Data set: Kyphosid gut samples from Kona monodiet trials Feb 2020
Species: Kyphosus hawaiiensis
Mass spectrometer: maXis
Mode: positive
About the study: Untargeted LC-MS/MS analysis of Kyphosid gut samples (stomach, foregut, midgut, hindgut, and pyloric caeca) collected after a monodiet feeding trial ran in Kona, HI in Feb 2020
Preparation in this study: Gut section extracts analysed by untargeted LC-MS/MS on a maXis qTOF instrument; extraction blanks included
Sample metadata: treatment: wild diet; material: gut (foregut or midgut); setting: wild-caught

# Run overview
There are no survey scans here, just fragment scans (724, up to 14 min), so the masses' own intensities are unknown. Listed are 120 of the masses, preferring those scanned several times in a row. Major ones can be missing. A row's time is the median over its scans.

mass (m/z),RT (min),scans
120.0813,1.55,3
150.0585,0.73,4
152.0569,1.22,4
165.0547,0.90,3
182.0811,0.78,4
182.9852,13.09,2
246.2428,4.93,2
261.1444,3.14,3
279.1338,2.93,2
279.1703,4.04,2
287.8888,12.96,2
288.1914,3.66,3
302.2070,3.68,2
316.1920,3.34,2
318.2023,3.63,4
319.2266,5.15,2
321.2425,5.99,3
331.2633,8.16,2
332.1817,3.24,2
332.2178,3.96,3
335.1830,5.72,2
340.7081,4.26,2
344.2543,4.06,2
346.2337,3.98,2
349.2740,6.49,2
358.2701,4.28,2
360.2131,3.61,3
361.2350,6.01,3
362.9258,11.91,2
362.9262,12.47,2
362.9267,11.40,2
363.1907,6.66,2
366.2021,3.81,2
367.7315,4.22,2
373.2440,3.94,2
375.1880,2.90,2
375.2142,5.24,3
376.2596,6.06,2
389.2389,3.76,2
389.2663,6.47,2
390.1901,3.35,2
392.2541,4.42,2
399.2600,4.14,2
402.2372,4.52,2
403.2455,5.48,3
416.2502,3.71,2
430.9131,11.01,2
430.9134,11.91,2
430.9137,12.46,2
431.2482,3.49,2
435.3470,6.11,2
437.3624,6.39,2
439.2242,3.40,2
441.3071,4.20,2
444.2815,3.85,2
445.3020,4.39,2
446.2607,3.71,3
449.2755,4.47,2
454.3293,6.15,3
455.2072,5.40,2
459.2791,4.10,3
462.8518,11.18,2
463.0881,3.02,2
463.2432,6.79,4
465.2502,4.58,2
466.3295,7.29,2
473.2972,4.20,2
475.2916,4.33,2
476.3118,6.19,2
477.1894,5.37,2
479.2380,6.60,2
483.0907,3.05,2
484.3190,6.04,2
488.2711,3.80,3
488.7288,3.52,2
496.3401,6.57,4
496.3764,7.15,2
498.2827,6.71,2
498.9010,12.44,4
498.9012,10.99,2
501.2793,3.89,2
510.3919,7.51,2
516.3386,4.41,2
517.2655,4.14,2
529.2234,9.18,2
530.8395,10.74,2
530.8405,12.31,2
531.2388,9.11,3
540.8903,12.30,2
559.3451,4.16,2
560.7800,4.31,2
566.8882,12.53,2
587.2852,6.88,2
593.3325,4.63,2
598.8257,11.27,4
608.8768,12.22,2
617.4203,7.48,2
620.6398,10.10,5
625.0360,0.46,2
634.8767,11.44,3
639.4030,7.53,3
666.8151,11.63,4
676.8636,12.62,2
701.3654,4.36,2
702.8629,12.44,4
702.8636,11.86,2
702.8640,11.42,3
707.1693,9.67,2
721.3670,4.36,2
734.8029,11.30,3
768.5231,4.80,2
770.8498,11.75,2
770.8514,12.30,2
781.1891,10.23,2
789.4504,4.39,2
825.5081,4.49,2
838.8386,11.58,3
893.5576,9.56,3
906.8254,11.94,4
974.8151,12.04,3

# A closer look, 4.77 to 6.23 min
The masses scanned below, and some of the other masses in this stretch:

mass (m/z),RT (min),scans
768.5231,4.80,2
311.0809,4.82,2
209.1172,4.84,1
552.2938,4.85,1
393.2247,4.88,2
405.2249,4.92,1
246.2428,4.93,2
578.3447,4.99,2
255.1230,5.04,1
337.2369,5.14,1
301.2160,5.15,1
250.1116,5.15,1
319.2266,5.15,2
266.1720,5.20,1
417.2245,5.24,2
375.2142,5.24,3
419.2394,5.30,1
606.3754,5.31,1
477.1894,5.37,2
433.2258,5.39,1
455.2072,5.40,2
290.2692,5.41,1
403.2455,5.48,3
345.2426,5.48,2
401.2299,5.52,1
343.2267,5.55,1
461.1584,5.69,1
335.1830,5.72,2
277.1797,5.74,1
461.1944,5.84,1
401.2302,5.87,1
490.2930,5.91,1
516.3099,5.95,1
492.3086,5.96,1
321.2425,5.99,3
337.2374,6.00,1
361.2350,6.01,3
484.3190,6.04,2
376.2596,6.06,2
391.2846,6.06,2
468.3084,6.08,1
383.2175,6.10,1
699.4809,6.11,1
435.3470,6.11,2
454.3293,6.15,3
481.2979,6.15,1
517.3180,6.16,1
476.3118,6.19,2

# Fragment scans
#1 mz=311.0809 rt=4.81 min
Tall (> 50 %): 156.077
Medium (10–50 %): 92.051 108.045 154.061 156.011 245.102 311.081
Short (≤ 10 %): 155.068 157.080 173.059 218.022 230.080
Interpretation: [M+H]+ of C12H14N4O4S, probably Sulfadimethoxine, COc1cc(NS(=O)(=O)c2ccc(N)cc2)nc(OC)n1.
Peak assignments:
- 92.051 C6H6N+ (*c1ccc(N)cc1)
- 108.045 C6H6NO+
- 154.061 C6H8N3O2+ (*Nc1cc(OC)nc(OC)n1)
- 156.011 C6H6NO2S+ (*S(=O)(=O)c1ccc(N)cc1)
- 156.077 C6H10N3O2+ (*Nc1cc(OC)nc(OC)n1)
- 311.081 C12H15N4O4S+ precursor
Candidates for C12H14N4O4S [M+H]+, with the chance of each:
- Sulfadimethoxine, COc1cc(NS(=O)(=O)c2ccc(N)cc2)nc(OC)n1 (0.79)
- sulphamoprine, COc1cc(OC)nc(NS(=O)(=O)c2ccc(N)cc2)n1 (0.09)
- Sulfadoxine, COc1ncnc(NS(=O)(=O)c2ccc(N)cc2)c1OC (0.05)
- not listed (0.07)

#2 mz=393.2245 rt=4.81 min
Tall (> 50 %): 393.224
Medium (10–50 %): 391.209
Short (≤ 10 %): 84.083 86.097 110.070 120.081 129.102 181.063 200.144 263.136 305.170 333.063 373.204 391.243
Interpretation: Low-mass fragments fit 120.081 C8H10N+. Formula: undetermined. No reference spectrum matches.

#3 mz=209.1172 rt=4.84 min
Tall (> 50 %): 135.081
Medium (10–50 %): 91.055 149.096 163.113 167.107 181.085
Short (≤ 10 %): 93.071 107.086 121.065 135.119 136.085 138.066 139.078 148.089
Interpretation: Composition C12H17O3+; not identified further.
Peak assignments:
- 91.055 C7H7+
- 93.071 C7H9+
- 107.086 C8H11+
- 121.065 C8H9O+ (loss of C4H8O2)
- 135.081 C9H11O+ (loss of C3H6O2)
- 149.096 C10H13O+ (loss of C2H4O2)
- 167.107 C10H15O2+ (loss of C2H2O)

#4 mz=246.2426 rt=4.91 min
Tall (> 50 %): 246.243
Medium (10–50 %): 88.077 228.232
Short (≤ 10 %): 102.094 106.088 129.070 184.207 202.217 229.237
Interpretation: Composition C14H32NO2+; not identified further. This scan alone may not settle the call.

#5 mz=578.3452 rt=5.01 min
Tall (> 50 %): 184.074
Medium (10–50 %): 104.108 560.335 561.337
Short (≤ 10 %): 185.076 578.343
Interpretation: C28H53NO9P+; most likely C28H52NO9P as [M+H]+. No structure assigned.
Peak assignments:
- 104.108 C5H14NO+
- 184.074 C5H15NO4P+
- 560.335 C28H51NO8P+ (loss of H2O)
- 578.343 C28H53NO9P+ precursor

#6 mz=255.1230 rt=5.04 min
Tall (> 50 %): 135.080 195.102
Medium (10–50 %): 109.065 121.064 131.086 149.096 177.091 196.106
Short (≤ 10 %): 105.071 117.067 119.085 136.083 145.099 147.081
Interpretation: C13H19O5+; most likely C13H18O5 as [M+H]+. No structure assigned.
Peak assignments:
- 105.071 C8H9+
- 109.065 C7H9O+
- 131.086 C10H11+
- 135.080 C9H11O+
- 147.081 C10H11O+
- 149.096 C10H13O+
- 177.091 C11H13O2+ (loss of C2H6O3)
- 195.102 C11H15O3+ (loss of C2H4O2)
Candidates for C13H18O5 [M+H]+, with the chance of each:
- 3,4-dimethyl-5-carboxyethyl-2-furanbutanoic acid, Cc1c(CCCC(=O)O)oc(CCC(=O)O)c1C (0.26)
- 4-methyl-5-carboxyethyl-2-furanpentanoic acid, Cc1cc(CCCCC(=O)O)oc1CCC(=O)O (0.11)
- CC1CCC2CC(=O)OC3OC4CCC1C23OO4 (0.09)
- CC12CCC3CCCC4CC(=O)OC(O1)C34OO2 (0.05)
- CC12OCCC3(CCCC4CC(=O)OCC43O1)O2 (0.04)
- not listed (0.45)

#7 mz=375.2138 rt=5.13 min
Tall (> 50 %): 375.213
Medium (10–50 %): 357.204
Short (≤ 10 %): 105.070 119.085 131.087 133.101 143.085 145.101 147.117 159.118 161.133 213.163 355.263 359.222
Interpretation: Composition C20H32NaO5+; not identified further.
Peak assignments:
- 105.070 C8H9+
- 119.085 C9H11+
- 133.101 C10H13+
- 145.101 C11H13+
- 147.117 C11H15+
- 159.118 C12H15+
- 161.133 C12H17+
- 357.204 C20H30NaO4+ (loss of H2O)
- 375.213 C20H32NaO5+ precursor

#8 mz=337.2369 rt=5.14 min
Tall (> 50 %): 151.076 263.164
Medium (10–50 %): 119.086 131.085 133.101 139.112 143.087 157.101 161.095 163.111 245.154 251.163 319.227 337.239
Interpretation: Composition C20H33O4+; not identified further.
Peak assignments:
- 119.086 C9H11+
- 131.085 C10H11+
- 133.101 C10H13+
- 139.112 C9H15O+
- 151.076 C9H11O2+
- 157.101 C12H13+
- 319.227 C20H31O3+ (loss of H2O)
- 337.239 C20H33O4+ precursor

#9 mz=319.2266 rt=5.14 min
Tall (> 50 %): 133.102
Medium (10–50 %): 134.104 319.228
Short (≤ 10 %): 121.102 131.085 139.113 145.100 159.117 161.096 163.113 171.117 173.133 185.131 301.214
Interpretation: Composition C20H31O3+; not identified further.
Peak assignments:
- 121.102 C9H13+
- 131.085 C10H11+
- 133.102 C10H13+
- 139.113 C9H15O+
- 159.117 C12H15+
- 161.096 C11H13O+
- 171.117 C13H15+
- 173.133 C13H17+
- 319.228 C20H31O3+ precursor

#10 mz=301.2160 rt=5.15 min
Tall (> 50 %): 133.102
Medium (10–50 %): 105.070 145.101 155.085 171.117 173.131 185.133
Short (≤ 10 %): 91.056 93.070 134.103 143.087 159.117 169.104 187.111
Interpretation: Composition C20H29O2+; not identified further.
Peak assignments:
- 93.070 C7H9+
- 105.070 C8H9+
- 133.102 C10H13+
- 143.087 C11H11+
- 145.101 C11H13+
- 159.117 C12H15+
- 171.117 C13H15+
- 185.133 C14H17+

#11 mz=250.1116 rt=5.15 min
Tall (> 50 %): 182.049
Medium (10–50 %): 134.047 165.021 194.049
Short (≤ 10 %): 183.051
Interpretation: C11H16N5S+; most likely C11H15N5S as [M+H]+. No structure assigned.
Peak assignments:
- 134.047 C5H4N5+
- 182.049 C6H8N5S+ (loss of C5H8)
- 194.049 C7H8N5S+ (loss of C4H8)
Candidates for C11H15N5S [M+H]+, with the chance of each:
- N-(3-methylbut-2-enyl)-2-methylsulfanyl-7H-purin-6-amine, CSc1nc(NCC=C(C)C)c2[nH]cnc2n1 (0.34)
- not listed (0.66)

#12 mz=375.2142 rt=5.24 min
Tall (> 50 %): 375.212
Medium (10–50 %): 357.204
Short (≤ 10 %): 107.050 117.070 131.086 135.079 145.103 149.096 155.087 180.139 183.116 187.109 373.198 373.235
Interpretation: Losses from the precursor: H2O to 357.204. Low-mass fragments fit 149.096 C10H13O+, 131.086 C10H11+. Formula: undetermined. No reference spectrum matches.

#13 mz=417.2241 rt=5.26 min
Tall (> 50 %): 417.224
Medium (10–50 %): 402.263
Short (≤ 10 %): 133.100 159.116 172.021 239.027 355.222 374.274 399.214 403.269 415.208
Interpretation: Ion formula probably C22H34NaO6+. This scan alone may not settle the call.

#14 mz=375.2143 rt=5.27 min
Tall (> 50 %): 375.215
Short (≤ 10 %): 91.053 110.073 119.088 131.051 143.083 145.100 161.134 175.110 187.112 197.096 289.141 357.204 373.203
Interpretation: Losses from the precursor: H2O to 357.204. Formula: undetermined. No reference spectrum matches.

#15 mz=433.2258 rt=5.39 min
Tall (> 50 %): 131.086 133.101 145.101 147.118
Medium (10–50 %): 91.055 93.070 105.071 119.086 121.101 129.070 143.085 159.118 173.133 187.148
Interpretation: C21H37O7S+; most likely C21H36O7S as [M+H]+. No structure assigned. This ion alone may not settle the call.
Peak assignments:
- 91.055 C7H7+
- 93.070 C7H9+
- 105.071 C8H9+
- 119.086 C9H11+
- 121.101 C9H13+
- 129.070 C10H9+
- 131.086 C10H11+
- 133.101 C10H13+
- 143.085 C11H11+
- 145.101 C11H13+
- 147.118 C11H15+
- 159.118 C12H15+
- 173.133 C13H17+
- 187.148 C14H19+

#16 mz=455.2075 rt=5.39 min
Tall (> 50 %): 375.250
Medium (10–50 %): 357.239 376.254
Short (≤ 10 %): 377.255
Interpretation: Comes out with scan 15, and together they fit one molecule, C21H36O7S, as [M+H]+ there and [M+Na]+ here. That would make the ion C21H36NaO7S+.

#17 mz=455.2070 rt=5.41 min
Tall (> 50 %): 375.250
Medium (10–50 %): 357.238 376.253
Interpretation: Elutes with scan 15, and the two masses fit one molecule, C21H36O7S, as [M+H]+ there and [M+Na]+ here. So this ion is probably C21H36NaO7S+.

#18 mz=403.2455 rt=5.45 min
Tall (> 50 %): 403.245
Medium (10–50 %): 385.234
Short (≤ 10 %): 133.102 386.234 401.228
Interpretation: Composition C22H36NaO5+; not identified further.

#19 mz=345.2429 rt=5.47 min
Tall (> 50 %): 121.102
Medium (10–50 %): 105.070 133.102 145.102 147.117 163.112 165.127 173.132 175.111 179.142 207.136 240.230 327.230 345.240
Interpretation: Composition C22H33O3+; not identified further.
Peak assignments:
- 105.070 C8H9+
- 121.102 C9H13+
- 133.102 C10H13+
- 145.102 C11H13+
- 147.117 C11H15+
- 163.112 C11H15O+
- 173.132 C13H17+
- 175.111 C12H15O+
- 345.240 C22H33O3+ precursor

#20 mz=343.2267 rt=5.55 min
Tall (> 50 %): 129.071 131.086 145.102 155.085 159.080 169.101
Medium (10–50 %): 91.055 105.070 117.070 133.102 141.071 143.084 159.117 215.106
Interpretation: Composition C22H31O3+; not identified further.
Peak assignments:
- 91.055 C7H7+
- 105.070 C8H9+
- 117.070 C9H9+
- 129.071 C10H9+
- 131.086 C10H11+
- 133.102 C10H13+
- 141.071 C11H9+
- 145.102 C11H13+
- 155.085 C12H11+
- 159.080 C11H11O+
- 159.117 C12H15+
- 169.101 C13H13+

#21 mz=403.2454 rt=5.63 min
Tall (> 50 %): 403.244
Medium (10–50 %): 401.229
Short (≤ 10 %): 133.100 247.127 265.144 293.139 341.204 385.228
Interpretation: C22H36NaO5+; most likely C22H36O5 as [M+Na]+. No structure assigned.

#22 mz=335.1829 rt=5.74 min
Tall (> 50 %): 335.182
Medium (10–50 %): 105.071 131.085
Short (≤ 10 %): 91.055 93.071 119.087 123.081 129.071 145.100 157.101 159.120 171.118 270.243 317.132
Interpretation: Ion formula probably C17H28NaO5+.
Peak assignments:
- 91.055 C7H7+
- 93.071 C7H9+
- 105.071 C8H9+
- 123.081 C8H11O+
- 129.071 C10H9+
- 131.085 C10H11+
- 157.101 C12H13+
- 171.118 C13H15+
- 335.182 C17H28NaO5+ precursor

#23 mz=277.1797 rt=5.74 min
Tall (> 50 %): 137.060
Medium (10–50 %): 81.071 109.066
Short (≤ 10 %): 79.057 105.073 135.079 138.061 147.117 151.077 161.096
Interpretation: Composition C17H25O3+; not identified further. This ion alone may not settle the call.
Peak assignments:
- 109.066 C7H9O+
- 137.060 C8H9O2+
- 147.117 C11H15+
- 161.096 C11H13O+

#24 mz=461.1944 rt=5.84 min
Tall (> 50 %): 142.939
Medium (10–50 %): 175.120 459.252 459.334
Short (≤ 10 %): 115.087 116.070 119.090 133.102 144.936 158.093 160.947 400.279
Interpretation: Low-mass fragments fit 158.093 C6H12N3O2+, 115.087 C5H11N2O+. Formula: undetermined. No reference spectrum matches.

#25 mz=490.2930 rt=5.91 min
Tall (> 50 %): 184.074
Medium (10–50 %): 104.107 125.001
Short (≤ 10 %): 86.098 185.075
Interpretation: lysophosphatidylcholine; LPC 16:3; C24H44NO7P; [M+H]+.
Peak assignments:
- 104.107 C5H14NO+
- 125.001 C2H6O4P+
- 184.074 C5H15NO4P+

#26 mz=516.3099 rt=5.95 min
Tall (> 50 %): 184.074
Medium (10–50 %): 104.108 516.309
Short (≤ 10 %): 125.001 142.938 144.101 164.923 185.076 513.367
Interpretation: LPC 18:4, C26H46NO7P, [M+H]+; lysophosphatidylcholine by its class-specific fragments.
Peak assignments:
- 104.108 C5H14NO+
- 125.001 C2H6O4P+
- 144.101 C7H14NO2+
- 184.074 C5H15NO4P+
- 516.309 C26H47NO7P+ precursor

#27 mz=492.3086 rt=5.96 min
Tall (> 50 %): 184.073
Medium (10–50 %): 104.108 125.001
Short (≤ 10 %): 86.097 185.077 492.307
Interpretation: C24H47NO7P+; most likely C24H46NO7P as [M+H]+. No structure assigned. Class: Glycerophospholipids.
Peak assignments:
- 86.097 C5H12N+
- 104.108 C5H14NO+
- 125.001 C2H6O4P+
- 184.073 C5H15NO4P+
- 492.307 C24H47NO7P+ precursor

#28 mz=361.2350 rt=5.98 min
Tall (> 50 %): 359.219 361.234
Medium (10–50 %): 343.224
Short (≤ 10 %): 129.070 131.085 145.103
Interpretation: C20H34NaO4+; most likely C20H34O4 as [M+Na]+. No structure assigned.

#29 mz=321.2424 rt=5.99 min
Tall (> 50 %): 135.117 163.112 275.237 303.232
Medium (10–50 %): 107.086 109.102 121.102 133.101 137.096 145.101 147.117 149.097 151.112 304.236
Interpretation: Composition C20H33O3+; not identified further.
Peak assignments:
- 107.086 C8H11+
- 109.102 C8H13+
- 121.102 C9H13+
- 133.101 C10H13+
- 135.117 C10H15+
- 137.096 C9H13O+
- 145.101 C11H13+
- 147.117 C11H15+
- 149.097 C10H13O+
- 151.112 C10H15O+
- 163.112 C11H15O+
- 275.237 C19H31O+ (loss of CH2O2)

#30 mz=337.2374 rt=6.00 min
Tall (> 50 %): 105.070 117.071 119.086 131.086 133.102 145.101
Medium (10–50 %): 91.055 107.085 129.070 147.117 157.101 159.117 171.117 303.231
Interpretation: C20H33O4+; most likely C20H32O4 as [M+H]+. No structure assigned.
Peak assignments:
- 91.055 C7H7+
- 105.070 C8H9+
- 107.085 C8H11+
- 117.071 C9H9+
- 119.086 C9H11+
- 129.070 C10H9+
- 131.086 C10H11+
- 133.102 C10H13+
- 145.101 C11H13+
- 147.117 C11H15+
- 157.101 C12H13+
- 159.117 C12H15+
- 171.117 C13H15+

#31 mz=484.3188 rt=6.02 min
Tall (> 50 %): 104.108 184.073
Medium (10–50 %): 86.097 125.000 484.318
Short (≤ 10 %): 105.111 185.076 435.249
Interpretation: Ion formula probably C26H47NO5P+. Class: Glycerophospholipids.
Peak assignments:
- 86.097 C5H12N+
- 104.108 C5H14NO+
- 125.000 C2H6O4P+
- 184.073 C5H15NO4P+
- 484.318 C26H47NO5P+ precursor

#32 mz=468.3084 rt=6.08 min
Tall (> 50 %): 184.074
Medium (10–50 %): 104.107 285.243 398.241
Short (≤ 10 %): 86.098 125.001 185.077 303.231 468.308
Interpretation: Fragments are those of a lysophosphatidylcholine. Mass fits LPC 14:0, C22H46NO7P, as [M+H]+.
Peak assignments:
- 104.107 C5H14NO+
- 125.001 C2H6O4P+
- 184.074 C5H15NO4P+
- 285.243 C17H33O3+
- 468.308 C22H47NO7P+ precursor

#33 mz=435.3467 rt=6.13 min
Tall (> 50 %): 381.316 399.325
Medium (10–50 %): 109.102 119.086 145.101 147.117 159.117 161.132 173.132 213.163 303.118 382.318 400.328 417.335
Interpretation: Composition C27H47O4+; not identified further. This scan alone may not settle the call.
Peak assignments:
- 109.102 C8H13+
- 119.086 C9H11+
- 145.101 C11H13+
- 147.117 C11H15+
- 159.117 C12H15+
- 173.132 C13H17+
- 381.316 C27H41O+ (loss of 3 H2O)

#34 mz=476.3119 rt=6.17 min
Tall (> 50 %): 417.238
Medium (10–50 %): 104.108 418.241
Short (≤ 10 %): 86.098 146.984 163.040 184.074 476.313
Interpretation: Probably LPC O-14:0, C22H48NO6P, as [M+Na]+.
Peak assignments:
- 104.108 C5H14NO+
- 146.984 C4H4O4P+
- 417.238 C19H39NaO6P+ (loss of C3H9N)
- 476.313 C22H48NNaO6P+ precursor

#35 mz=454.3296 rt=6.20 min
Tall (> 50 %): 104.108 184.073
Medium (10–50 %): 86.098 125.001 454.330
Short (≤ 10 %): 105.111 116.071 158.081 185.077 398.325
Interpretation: Comes out with scan 34, and the two masses fit one molecule, C22H48NO6P, as [M+Na]+ there and [M+H]+ here. Probably LPC O-14:0, C22H48NO6P, as [M+H]+.
Peak assignments:
- 86.098 C5H12N+
- 104.108 C5H14NO+
- 116.071 C5H10NO2+
- 125.001 C2H6O4P+
- 158.081 C7H12NO3+
- 184.073 C5H15NO4P+
- 454.330 C22H49NO6P+ precursor

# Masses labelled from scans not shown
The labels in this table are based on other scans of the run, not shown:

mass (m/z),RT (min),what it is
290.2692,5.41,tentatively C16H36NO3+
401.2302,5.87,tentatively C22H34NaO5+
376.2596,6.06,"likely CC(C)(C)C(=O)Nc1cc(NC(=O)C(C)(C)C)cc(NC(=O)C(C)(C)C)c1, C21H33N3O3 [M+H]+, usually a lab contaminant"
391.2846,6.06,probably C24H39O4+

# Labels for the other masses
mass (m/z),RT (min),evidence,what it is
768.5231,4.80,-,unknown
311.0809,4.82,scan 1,"likely Sulfadimethoxine, C12H14N4O4S [M+H]+, often an added standard"
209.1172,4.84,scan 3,C12H17O3+
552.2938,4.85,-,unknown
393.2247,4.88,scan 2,unknown
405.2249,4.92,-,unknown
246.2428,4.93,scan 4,probably C14H32NO2+
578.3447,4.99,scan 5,probably C28H52NO9P [M+H]+
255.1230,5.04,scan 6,probably C13H18O5 [M+H]+
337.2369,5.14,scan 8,C20H33O4+
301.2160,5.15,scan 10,C20H29O2+
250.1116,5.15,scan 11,probably C11H15N5S [M+H]+
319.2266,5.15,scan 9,C20H31O3+
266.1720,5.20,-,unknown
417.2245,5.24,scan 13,tentatively C22H34NaO6+
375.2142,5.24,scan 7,C20H32NaO5+
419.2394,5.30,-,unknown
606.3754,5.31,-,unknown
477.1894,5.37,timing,probably [M+2Na-H]+ of the molecule that gives 433.2258 (C21H36O7S)
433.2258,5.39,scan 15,probably C21H36O7S [M+H]+
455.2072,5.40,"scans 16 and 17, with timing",probably [M+Na]+ of the molecule that gives 433.2258 (C21H36O7S)
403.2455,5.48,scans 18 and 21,probably C22H36O5 [M+Na]+
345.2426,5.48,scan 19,C22H33O3+
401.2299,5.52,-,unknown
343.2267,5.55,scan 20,C22H31O3+
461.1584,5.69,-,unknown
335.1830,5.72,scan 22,tentatively C17H28NaO5+
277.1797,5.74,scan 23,probably C17H25O3+
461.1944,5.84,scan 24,unknown
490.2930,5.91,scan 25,"LPC 16:3, C24H44NO7P [M+H]+"
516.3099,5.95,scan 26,"LPC 18:4, C26H46NO7P [M+H]+"
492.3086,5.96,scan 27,probably C24H46NO7P [M+H]+
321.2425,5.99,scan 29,C20H33O3+
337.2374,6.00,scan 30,probably C20H32O4 [M+H]+
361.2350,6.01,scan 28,probably C20H34O4 [M+Na]+
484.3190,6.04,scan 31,tentatively C26H47NO5P+
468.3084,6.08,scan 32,"LPC 14:0, C22H46NO7P [M+H]+"
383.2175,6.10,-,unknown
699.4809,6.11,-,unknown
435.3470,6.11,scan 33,probably C27H47O4+
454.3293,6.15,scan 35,"likely LPC O-14:0, C22H48NO6P [M+H]+"
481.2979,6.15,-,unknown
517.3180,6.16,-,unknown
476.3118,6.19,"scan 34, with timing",probably [M+Na]+ of the molecule that gives 454.3293 (likely LPC O-14:0)

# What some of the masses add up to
- At 5.39 min, 3 masses probably come from one molecule, C21H36O7S: 433.2258 [M+H]+, 455.2072 [M+Na]+ and 477.1894 [M+2Na-H]+.
- At 6.15 min, 2 masses probably come from one molecule, likely LPC O-14:0 (C22H48NO6P): 454.3293 [M+H]+ and 476.3118 [M+Na]+.